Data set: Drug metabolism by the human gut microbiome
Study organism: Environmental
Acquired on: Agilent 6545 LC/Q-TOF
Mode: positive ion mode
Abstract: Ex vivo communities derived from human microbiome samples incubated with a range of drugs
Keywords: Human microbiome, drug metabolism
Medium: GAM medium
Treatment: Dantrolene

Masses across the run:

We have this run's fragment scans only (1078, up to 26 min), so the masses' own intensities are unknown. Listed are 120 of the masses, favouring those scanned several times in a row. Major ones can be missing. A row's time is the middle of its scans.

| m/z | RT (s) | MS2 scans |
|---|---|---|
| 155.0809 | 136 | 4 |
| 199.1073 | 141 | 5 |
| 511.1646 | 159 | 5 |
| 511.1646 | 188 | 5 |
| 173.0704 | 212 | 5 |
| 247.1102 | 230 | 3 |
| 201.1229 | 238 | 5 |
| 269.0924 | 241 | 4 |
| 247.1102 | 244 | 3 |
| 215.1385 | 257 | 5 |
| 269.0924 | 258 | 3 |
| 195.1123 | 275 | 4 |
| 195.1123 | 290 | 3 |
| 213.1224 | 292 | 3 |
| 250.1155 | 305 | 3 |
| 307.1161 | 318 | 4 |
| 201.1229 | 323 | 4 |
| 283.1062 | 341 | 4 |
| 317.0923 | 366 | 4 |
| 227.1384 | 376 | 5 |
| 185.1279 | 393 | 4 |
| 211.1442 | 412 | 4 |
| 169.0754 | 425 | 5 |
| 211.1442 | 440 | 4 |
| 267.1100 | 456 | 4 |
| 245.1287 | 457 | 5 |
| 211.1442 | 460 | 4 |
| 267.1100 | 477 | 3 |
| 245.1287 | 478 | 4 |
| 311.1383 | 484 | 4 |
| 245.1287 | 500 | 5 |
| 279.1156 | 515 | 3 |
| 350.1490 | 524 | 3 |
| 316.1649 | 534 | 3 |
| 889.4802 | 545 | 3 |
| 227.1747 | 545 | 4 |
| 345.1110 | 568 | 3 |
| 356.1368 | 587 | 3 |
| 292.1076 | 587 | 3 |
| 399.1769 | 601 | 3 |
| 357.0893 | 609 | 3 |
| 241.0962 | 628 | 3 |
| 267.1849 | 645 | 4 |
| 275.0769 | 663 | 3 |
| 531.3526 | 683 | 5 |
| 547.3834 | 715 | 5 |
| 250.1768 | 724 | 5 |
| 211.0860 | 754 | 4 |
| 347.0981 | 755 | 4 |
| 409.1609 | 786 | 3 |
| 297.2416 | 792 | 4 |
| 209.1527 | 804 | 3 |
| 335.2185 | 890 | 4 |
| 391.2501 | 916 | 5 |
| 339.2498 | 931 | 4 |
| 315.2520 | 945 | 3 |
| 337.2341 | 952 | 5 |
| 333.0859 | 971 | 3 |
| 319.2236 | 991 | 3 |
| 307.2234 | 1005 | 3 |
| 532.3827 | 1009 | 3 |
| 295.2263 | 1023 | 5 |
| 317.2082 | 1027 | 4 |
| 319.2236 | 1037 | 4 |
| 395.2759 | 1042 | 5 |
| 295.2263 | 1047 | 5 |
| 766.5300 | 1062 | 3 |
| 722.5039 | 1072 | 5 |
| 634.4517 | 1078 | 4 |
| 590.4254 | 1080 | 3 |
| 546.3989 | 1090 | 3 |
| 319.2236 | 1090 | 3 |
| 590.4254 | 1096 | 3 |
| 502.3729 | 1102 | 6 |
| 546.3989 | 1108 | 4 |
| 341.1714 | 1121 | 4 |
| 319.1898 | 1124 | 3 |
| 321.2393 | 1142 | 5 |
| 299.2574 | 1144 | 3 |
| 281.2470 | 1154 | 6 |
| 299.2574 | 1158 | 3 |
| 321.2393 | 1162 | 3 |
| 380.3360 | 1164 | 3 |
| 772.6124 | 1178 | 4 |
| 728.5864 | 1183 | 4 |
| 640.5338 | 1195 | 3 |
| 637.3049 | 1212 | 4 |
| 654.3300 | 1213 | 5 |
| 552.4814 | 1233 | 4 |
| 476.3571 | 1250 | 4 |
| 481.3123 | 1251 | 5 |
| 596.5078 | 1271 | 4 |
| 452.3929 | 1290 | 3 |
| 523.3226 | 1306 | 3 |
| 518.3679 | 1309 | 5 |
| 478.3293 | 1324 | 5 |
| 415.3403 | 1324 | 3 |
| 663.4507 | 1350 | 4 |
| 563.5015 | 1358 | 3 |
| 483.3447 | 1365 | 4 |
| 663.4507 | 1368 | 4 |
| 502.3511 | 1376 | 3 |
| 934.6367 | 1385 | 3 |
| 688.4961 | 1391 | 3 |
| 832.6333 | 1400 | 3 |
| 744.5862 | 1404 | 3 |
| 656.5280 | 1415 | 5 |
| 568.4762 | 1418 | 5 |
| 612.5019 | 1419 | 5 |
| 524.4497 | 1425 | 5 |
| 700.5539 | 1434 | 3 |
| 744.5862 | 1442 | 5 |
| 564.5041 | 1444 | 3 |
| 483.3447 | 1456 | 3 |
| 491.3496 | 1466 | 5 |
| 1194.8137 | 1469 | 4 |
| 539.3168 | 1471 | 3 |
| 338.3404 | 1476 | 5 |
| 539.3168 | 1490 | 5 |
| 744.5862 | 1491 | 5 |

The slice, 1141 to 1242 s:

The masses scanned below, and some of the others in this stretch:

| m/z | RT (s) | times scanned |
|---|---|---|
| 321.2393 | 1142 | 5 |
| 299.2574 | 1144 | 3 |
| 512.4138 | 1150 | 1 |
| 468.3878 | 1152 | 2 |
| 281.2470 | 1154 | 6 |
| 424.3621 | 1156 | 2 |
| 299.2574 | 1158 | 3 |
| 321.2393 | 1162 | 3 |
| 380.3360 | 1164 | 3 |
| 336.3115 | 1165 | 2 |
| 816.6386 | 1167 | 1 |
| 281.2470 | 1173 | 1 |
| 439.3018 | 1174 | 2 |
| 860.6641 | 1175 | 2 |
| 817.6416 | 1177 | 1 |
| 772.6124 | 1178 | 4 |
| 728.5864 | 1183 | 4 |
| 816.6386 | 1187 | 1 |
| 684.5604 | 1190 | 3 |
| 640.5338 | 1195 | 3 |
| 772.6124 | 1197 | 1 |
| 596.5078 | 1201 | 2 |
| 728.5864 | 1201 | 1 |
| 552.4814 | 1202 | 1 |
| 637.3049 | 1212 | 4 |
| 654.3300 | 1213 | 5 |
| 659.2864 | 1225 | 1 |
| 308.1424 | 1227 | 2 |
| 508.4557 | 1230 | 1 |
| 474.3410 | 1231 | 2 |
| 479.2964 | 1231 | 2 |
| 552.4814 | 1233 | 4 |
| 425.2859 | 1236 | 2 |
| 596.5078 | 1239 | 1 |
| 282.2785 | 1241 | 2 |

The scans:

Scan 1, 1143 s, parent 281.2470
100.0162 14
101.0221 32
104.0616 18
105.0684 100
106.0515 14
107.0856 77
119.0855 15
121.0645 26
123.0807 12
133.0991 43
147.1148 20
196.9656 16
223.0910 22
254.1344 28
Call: Ion formula C18H33O2+; adduct and structure open. (p = 0.94).
Annotated peaks:
147.1148 C11H15+
133.0991 C10H13+
123.0807 C8H11O+
121.0645 C8H9O+
119.0855 C9H11+
107.0856 C8H11+
105.0684 C8H9+

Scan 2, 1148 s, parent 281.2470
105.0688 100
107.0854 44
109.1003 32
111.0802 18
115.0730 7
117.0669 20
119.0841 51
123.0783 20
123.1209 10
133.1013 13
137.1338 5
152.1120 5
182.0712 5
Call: Likely formula C18H32O2 ([M+H]+, ion C18H33O2+). (p = 0.72).
Annotated peaks:
133.1013 C10H13+
119.0841 C9H11+
111.0802 C7H11O+
109.1003 C8H13+
107.0854 C8H11+
105.0688 C8H9+

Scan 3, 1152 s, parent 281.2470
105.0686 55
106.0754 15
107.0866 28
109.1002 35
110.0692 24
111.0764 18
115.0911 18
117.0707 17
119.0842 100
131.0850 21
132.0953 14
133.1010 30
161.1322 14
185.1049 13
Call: Ion formula C18H33O2+; adduct and structure open. A better scan would help confirm this. (p = 0.93).
Annotated peaks:
133.1010 C10H13+
131.0850 C10H11+
119.0842 C9H11+
117.0707 C9H9+
109.1002 C8H13+
105.0686 C8H9+

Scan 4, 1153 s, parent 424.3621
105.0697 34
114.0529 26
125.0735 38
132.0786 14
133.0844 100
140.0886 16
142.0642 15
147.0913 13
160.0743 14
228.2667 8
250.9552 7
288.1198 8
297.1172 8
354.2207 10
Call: Small ions: 142.0642 C10H8N+, 105.0697 C8H9+. Formula: undetermined. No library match.

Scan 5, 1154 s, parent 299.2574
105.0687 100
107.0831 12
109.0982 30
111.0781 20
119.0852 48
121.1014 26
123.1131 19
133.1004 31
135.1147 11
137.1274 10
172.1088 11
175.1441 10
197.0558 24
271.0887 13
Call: Likely formula C18H34O3 ([M+H]+, ion C18H35O3+). (p = 0.72).
Annotated peaks:
135.1147 C10H15+
133.1004 C10H13+
121.1014 C9H13+
119.0852 C9H11+
105.0687 C8H9+

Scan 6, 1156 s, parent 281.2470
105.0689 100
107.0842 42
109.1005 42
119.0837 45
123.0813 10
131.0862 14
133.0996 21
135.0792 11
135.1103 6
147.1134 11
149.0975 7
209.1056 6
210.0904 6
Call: Likely formula C18H32O2 ([M+H]+, ion C18H33O2+). (p = 0.73).
Annotated peaks:
135.0792 C9H11O+
133.0996 C10H13+
131.0862 C10H11+
119.0837 C9H11+
109.1005 C8H13+
107.0842 C8H11+
105.0689 C8H9+

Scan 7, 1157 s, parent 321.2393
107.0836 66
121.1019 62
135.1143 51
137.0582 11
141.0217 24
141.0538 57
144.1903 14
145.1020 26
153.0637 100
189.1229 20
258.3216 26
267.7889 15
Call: Elutes with scan 5, and together they fit one molecule, C18H34O3, as [M+H]+ there and [M+Na]+ here. That would make the ion C18H34NaO3+.

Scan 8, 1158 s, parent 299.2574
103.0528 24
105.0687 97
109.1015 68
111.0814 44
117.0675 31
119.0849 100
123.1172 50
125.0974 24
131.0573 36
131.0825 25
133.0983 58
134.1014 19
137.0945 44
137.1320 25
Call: Likely formula C18H34O3 ([M+H]+, ion C18H35O3+). (p = 0.72).
Annotated peaks:
137.1320 C10H17+
137.0945 C9H13O+
123.1172 C9H15+
119.0849 C9H11+
109.1015 C8H13+
105.0687 C8H9+
103.0528 C8H7+

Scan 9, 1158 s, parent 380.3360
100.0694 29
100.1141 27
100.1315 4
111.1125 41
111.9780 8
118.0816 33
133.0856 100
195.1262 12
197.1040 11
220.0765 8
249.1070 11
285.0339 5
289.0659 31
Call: Likely 3,6,9,12-Tetraoxatetracosan-1-ol, CCCCCCCCCCCCOCCOCCOCCOCCO or a close isomer (C20H42O5, [M+NH4]+). Much of the strong signal is not assigned to this ion.

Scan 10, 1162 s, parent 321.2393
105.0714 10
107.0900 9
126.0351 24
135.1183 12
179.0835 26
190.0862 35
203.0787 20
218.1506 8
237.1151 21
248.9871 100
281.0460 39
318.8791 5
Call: Elutes with scan 5, and together they fit one molecule, C18H34O3, as [M+H]+ there and [M+Na]+ here. That would make the ion C18H34NaO3+.

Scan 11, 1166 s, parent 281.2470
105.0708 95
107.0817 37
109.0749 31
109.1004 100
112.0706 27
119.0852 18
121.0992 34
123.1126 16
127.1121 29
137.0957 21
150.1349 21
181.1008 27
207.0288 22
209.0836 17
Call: Best ion formula, uncertain: C18H33O2+.

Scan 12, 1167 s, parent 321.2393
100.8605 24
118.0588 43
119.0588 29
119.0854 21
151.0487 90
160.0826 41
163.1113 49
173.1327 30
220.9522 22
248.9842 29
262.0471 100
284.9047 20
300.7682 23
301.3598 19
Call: This mass peaks at the same time as that of scan 5, and together they fit one molecule, C18H34O3, as [M+H]+ there and [M+Na]+ here. The ion is then C18H34NaO3+.

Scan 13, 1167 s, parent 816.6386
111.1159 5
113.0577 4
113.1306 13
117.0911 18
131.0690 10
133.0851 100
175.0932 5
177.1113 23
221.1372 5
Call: [M+NH4]+ of C42H86O13; a weak lead is CCCCCCCCCCCCCCCCCCOCCOCCOCCOCCOCCOCCOCCOCCOCCOCCOCCOCCO or something close to it. (p = 0.52). Likely class: Organooxygen compounds.
Annotated peaks:
221.1372 C10H21O5+
177.1113 C8H17O4+
133.0851 C6H13O3+
131.0690 C6H11O3+
117.0911 C6H13O2+
113.1306 C8H17+
113.0577 C6H9O2+
111.1159 C8H15+
Candidates for C42H86O13 [M+NH4]+, with the chance of each:
CCCCCCCCCCCCCCCCCCOCCOCCOCCOCCOCCOCCOCCOCCOCCOCCOCCOCCO (30%)
other (70%)

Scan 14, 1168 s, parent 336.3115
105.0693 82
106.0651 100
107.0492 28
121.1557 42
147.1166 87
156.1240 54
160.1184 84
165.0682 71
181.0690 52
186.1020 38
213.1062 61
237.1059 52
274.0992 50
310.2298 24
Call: Small ions: 106.0651 C7H8N+, 105.0693 C8H9+. Formula: undetermined. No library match.

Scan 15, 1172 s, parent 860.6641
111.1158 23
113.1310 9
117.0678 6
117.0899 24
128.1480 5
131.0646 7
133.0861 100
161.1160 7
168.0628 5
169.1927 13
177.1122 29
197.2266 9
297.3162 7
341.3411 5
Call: [M+NH4]+ of C44H90O14; a weak lead is CCCCCCCCCCCCCCCCCCOCCOCCOCCOCCOCCOCCOCCOCCOCCOCCOCCOCCOCCO or something close to it. (p = 0.68).
Annotated peaks:
341.3411 C22H45O2+
297.3162 C20H41O+
197.2266 C14H29+
177.1122 C8H17O4+
169.1927 C12H25+
161.1160 C8H17O3+
133.0861 C6H13O3+
117.0899 C6H13O2+
113.1310 C8H17+
111.1158 C8H15+

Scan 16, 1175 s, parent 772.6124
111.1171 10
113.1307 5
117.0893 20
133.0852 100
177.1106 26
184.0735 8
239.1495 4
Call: [M+NH4]+ of C40H82O12; a weak lead is CCCCCCCCCCCCCCCCCCOCCOCCOCCOCCOCCOCCOCCOCCOCCOCCOCCO or something close to it. (p = 0.57).
Annotated peaks:
239.1495 C10H23O6+
177.1106 C8H17O4+
133.0852 C6H13O3+
117.0893 C6H13O2+
113.1307 C8H17+
111.1171 C8H15+

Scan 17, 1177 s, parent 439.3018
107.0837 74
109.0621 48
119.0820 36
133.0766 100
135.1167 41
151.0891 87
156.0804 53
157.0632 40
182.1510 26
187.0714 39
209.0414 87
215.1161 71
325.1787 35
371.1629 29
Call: Small ions: 156.0804 C11H10N+, 135.1167 C10H15+. Formula: undetermined. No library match.

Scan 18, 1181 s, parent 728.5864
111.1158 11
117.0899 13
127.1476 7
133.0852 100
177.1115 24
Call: [M+NH4]+ of C38H78O11; a weak lead is CCCCCCCCCCCCCCCCCCOCCOCCOCCOCCOCCOCCOCCOCCOCCOCCO or something close to it. (p = 0.60). Likely class: Organooxygen compounds.
Annotated peaks:
127.1476 C9H19+
117.0899 C6H13O2+
111.1158 C8H15+

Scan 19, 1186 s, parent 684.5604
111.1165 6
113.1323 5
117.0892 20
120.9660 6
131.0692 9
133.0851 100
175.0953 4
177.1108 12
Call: Likely formula C36H74O10 ([M+NH4]+, ion C36H78NO10+). (p = 0.91).
Annotated peaks:
175.0953 C8H15O4+
131.0692 C6H11O3+
117.0892 C6H13O2+
113.1323 C8H17+
111.1165 C8H15+
Candidates for C36H74O10 [M+NH4]+, with the chance of each:
CCCCCCCCCCCCCCCCCCOCCOCCOCCOCCOCCOCCOCCOCCOCCO (53%)
other (47%)

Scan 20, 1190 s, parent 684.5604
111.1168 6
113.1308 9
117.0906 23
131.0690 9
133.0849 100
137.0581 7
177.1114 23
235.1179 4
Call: Likely formula C36H74O10 ([M+NH4]+, ion C36H78NO10+). (p = 0.91).
Annotated peaks:
235.1179 C10H19O6+
137.0581 C8H9O2+
131.0690 C6H11O3+
117.0906 C6H13O2+
113.1308 C8H17+
111.1168 C8H15+
Candidates for C36H74O10 [M+NH4]+, with the chance of each:
CCCCCCCCCCCCCCCCCCOCCOCCOCCOCCOCCOCCOCCOCCOCCO (53%)
other (47%)

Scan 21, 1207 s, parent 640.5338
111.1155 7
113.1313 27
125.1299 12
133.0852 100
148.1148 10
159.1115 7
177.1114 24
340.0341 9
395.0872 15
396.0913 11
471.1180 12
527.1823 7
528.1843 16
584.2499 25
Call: Likely formula C34H70O9 ([M+NH4]+, ion C34H74NO9+). (p = 0.75).
Annotated peaks:
113.1313 C8H17+
111.1155 C8H15+
Candidates for C34H70O9 [M+NH4]+, with the chance of each:
CCCCCCCCCCCCCCCCCCOCCOCCOCCOCCOCCOCCOCCOCCO (48%)
CCCCCCCCCCOCCOCCOCCOCCOCCOCCOCCOCCOCCCCCCCC (4%)
other (48%)

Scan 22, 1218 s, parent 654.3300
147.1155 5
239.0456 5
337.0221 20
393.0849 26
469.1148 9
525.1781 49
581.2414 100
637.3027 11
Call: Tentatively CC(C)(C)c1ccc(OP2(=O)OCC3(CO2)COP(=O)(Oc2ccc(C(C)(C)C)cc2C(C)(C)C)OC3)c(C(C)(C)C)c1 (C33H50O8P2, [M+NH4]+). (p = 0.65).
Annotated peaks:
637.3027 C33H51O8P2+ (loss of NH3)
581.2414 C29H43O8P2+ (loss of C4H11N)
525.1781 C25H35O8P2+
469.1148 C21H27O8P2+
393.0849 C15H23O8P2+
239.0456 C11H12O4P+
147.1155 C11H15+
Candidates for C33H50O8P2 [M+NH4]+, with the chance of each:
CC(C)(C)c1ccc(OP2(=O)OCC3(CO2)COP(=O)(Oc2ccc(C(C)(C)C)cc2C(C)(C)C)OC3)c(C(C)(C)C)c1 (65%)
other (35%)

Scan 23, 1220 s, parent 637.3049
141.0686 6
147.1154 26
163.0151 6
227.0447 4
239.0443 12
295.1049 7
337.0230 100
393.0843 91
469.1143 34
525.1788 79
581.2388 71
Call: Elutes with scan 22, and together they fit one molecule, C33H50O8P2, as [M+NH4]+ there and [M+H]+ here. The ion is then C33H51O8P2+.
Annotated peaks:
581.2388 C29H43O8P2+ (loss of C4H8)
525.1788 C25H35O8P2+
469.1143 C21H27O8P2+
393.0843 C15H23O8P2+
295.1049 C8H25O7P2+
227.0447 C10H12O4P+
163.0151 C5H8O4P+
147.1154 C11H15+
141.0686 C11H9+

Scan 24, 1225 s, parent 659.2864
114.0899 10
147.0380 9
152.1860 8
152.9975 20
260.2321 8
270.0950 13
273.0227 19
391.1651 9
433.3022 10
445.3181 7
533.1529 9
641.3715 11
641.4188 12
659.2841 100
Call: Best ion formula, uncertain: C33H50NaO8P2+. This ion alone may not settle the call.

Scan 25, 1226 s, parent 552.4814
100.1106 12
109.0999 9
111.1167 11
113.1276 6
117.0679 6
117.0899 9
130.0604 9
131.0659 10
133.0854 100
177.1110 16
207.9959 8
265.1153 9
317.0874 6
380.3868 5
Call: Best ion formula, uncertain: C30H66NO7+. (p = 0.58).
Annotated peaks:
117.0899 C6H13O2+
117.0679 C9H9+
111.1167 C8H15+
109.0999 C8H13+
Candidates for C30H62O7 [M+NH4]+, with the chance of each:
CCCCCCCCCCCCCCCCCCOCCOCCOCCOCCOCCOCCO (38%)
CCCCCCCCCCOCCOCCOCCOCCOCCOCCOCCCCCCCC (3%)
other (59%)

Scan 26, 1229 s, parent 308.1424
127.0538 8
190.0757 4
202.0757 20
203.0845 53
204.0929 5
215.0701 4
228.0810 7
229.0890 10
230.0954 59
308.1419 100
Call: Likely formula C23H17N ([M+H]+, ion C23H18N+). (p = 0.99). Likely class: Pyridines and derivatives.
Annotated peaks:
308.1419 precursor
230.0954 C17H12N+ (loss of C6H6)
228.0810 C17H10N+ (loss of C6H8)
203.0845 C16H11+
127.0538 C10H7+

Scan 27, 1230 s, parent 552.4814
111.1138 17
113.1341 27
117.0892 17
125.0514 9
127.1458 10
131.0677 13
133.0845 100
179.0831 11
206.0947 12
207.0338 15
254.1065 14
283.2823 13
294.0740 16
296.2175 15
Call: Best ion formula, uncertain: C30H66NO7+.

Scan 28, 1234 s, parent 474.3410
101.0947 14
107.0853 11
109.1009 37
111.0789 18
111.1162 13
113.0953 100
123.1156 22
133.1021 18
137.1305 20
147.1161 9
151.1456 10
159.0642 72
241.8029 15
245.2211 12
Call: Likely formula C25H44O7 ([M+NH4]+, ion C25H48NO7+). (p = 0.95).
Annotated peaks:
159.0642 C7H11O4+
147.1161 C11H15+
137.1305 C10H17+
123.1156 C9H15+
113.0953 C7H13O+
111.1162 C8H15+
111.0789 C7H11O+
109.1009 C8H13+
107.0853 C8H11+
101.0947 C6H13O+

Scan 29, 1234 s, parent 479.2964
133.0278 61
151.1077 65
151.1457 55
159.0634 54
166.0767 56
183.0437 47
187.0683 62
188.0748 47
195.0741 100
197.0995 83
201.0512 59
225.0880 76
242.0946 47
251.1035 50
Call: Elutes with scan 28, and the two masses fit one molecule, C25H44O7, as [M+NH4]+ there and [M+Na]+ here. So this ion is probably C25H44NaO7+.
Annotated peaks:
197.0995 C7H17O6+
183.0437 C12H7O2+
151.1077 C8H16NaO+
133.0278 C8H5O2+

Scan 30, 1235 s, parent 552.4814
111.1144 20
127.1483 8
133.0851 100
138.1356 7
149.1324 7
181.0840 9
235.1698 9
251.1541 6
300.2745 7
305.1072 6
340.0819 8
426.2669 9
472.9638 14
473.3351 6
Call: Small ions: 149.1324 C11H17+, 127.1483 C9H19+. Formula: undetermined. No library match.

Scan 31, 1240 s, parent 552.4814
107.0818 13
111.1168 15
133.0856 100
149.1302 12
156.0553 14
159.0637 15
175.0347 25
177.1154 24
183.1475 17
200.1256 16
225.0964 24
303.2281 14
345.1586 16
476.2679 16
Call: Small ions: 111.1168 C8H15+. Ranked ion formulas (unconfirmed): C34H63N3NaO+, score 0.11. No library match.

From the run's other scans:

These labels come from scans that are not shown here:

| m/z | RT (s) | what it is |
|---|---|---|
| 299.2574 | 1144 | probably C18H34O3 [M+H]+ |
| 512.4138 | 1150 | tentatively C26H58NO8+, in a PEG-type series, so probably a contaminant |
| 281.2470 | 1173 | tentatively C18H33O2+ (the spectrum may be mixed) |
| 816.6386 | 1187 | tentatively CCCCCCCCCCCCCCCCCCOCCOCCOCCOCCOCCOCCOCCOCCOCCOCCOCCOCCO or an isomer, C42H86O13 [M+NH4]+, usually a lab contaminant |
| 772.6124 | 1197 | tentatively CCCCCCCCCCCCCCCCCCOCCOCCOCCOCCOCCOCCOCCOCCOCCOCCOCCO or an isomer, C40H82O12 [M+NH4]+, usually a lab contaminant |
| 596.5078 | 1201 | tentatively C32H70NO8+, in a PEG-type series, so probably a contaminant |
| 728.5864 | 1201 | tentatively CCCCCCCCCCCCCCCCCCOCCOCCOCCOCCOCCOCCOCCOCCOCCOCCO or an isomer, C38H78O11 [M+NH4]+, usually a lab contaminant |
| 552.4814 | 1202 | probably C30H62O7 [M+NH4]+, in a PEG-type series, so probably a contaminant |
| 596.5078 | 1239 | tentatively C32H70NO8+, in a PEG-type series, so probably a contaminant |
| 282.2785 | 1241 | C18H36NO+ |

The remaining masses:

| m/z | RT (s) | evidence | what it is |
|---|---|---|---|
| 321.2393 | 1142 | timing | probably [M+Na]+ of the molecule that gives 299.2574 (C18H34O3) |
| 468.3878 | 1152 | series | likely an ethoxylated polymer, one of a series 44.026 Da apart in neutral mass |
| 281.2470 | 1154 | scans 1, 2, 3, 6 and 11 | probably C18H32O2 [M+H]+ |
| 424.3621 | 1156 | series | likely an ethoxylated polymer, one of a series 44.026 Da apart in neutral mass |
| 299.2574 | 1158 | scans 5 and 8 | probably C18H34O3 [M+H]+ |
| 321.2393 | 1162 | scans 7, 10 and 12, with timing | probably [M+Na]+ of the molecule that gives 299.2574 (C18H34O3) |
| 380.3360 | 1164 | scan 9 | likely 3,6,9,12-Tetraoxatetracosan-1-ol or an isomer, C20H42O5 [M+NH4]+ (the spectrum may be mixed), usually a lab contaminant |
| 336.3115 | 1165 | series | likely an ethoxylated polymer, one of a series 44.026 Da apart in neutral mass |
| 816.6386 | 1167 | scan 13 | tentatively CCCCCCCCCCCCCCCCCCOCCOCCOCCOCCOCCOCCOCCOCCOCCOCCOCCOCCO or an isomer, C42H86O13 [M+NH4]+, usually a lab contaminant |
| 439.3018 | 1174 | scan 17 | unknown |
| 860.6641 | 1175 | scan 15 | tentatively CCCCCCCCCCCCCCCCCCOCCOCCOCCOCCOCCOCCOCCOCCOCCOCCOCCOCCOCCO or an isomer, C44H90O14 [M+NH4]+, usually a lab contaminant |
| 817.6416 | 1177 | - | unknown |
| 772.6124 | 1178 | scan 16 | tentatively CCCCCCCCCCCCCCCCCCOCCOCCOCCOCCOCCOCCOCCOCCOCCOCCOCCO or an isomer, C40H82O12 [M+NH4]+, usually a lab contaminant |
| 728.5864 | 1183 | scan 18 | tentatively CCCCCCCCCCCCCCCCCCOCCOCCOCCOCCOCCOCCOCCOCCOCCOCCO or an isomer, C38H78O11 [M+NH4]+, usually a lab contaminant |
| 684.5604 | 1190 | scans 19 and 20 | probably C36H74O10 [M+NH4]+, in a PEG-type series, so probably a contaminant |
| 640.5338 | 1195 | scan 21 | probably C34H70O9 [M+NH4]+, in a PEG-type series, so probably a contaminant |
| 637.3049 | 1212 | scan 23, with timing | probably [M+H]+ of the molecule that gives 654.3300 (C33H50O8P2), usually a lab contaminant |
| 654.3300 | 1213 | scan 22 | tentatively CC(C)(C)c1ccc(OP2(=O)OCC3(CO2)COP(=O)(Oc2ccc(C(C)(C)C)cc2C(C)(C)C)OC3)c(C(C)(C)C)c1, C33H50O8P2 [M+NH4]+, usually a lab contaminant |
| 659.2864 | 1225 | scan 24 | tentatively C33H50NaO8P2+ |
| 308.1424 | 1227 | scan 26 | probably C23H17N [M+H]+ |
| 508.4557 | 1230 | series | likely an ethoxylated polymer, one of a series 44.026 Da apart in neutral mass |
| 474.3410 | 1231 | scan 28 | probably C25H44O7 [M+NH4]+ |
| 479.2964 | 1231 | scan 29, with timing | probably [M+Na]+ of the molecule that gives 474.3410 (C25H44O7) |
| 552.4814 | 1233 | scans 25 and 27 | tentatively C30H66NO7+, in a PEG-type series, so probably a contaminant |
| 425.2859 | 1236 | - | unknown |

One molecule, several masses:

- At 1144 s, 2 masses probably come from one molecule, C18H34O3: 299.2574 [M+H]+ and 321.2393 [M+Na]+.
- At 1158 s, 2 masses probably come from one molecule, C18H34O3: 299.2574 [M+H]+ and 321.2393 [M+Na]+.
- At 1213 s, 2 masses probably come from one molecule, tentatively CC(C)(C)c1ccc(OP2(=O)OCC3(CO2)COP(=O)(Oc2ccc(C(C)(C)C)cc2C(C)(C)C)OC3)c(C(C)(C)C)c1 (C33H50O8P2), usually a lab contaminant: 654.3300 [M+NH4]+ and 637.3049 [M+H]+.
- At 1231 s, 2 masses probably come from one molecule, C25H44O7: 474.3410 [M+NH4]+ and 479.2964 [M+Na]+.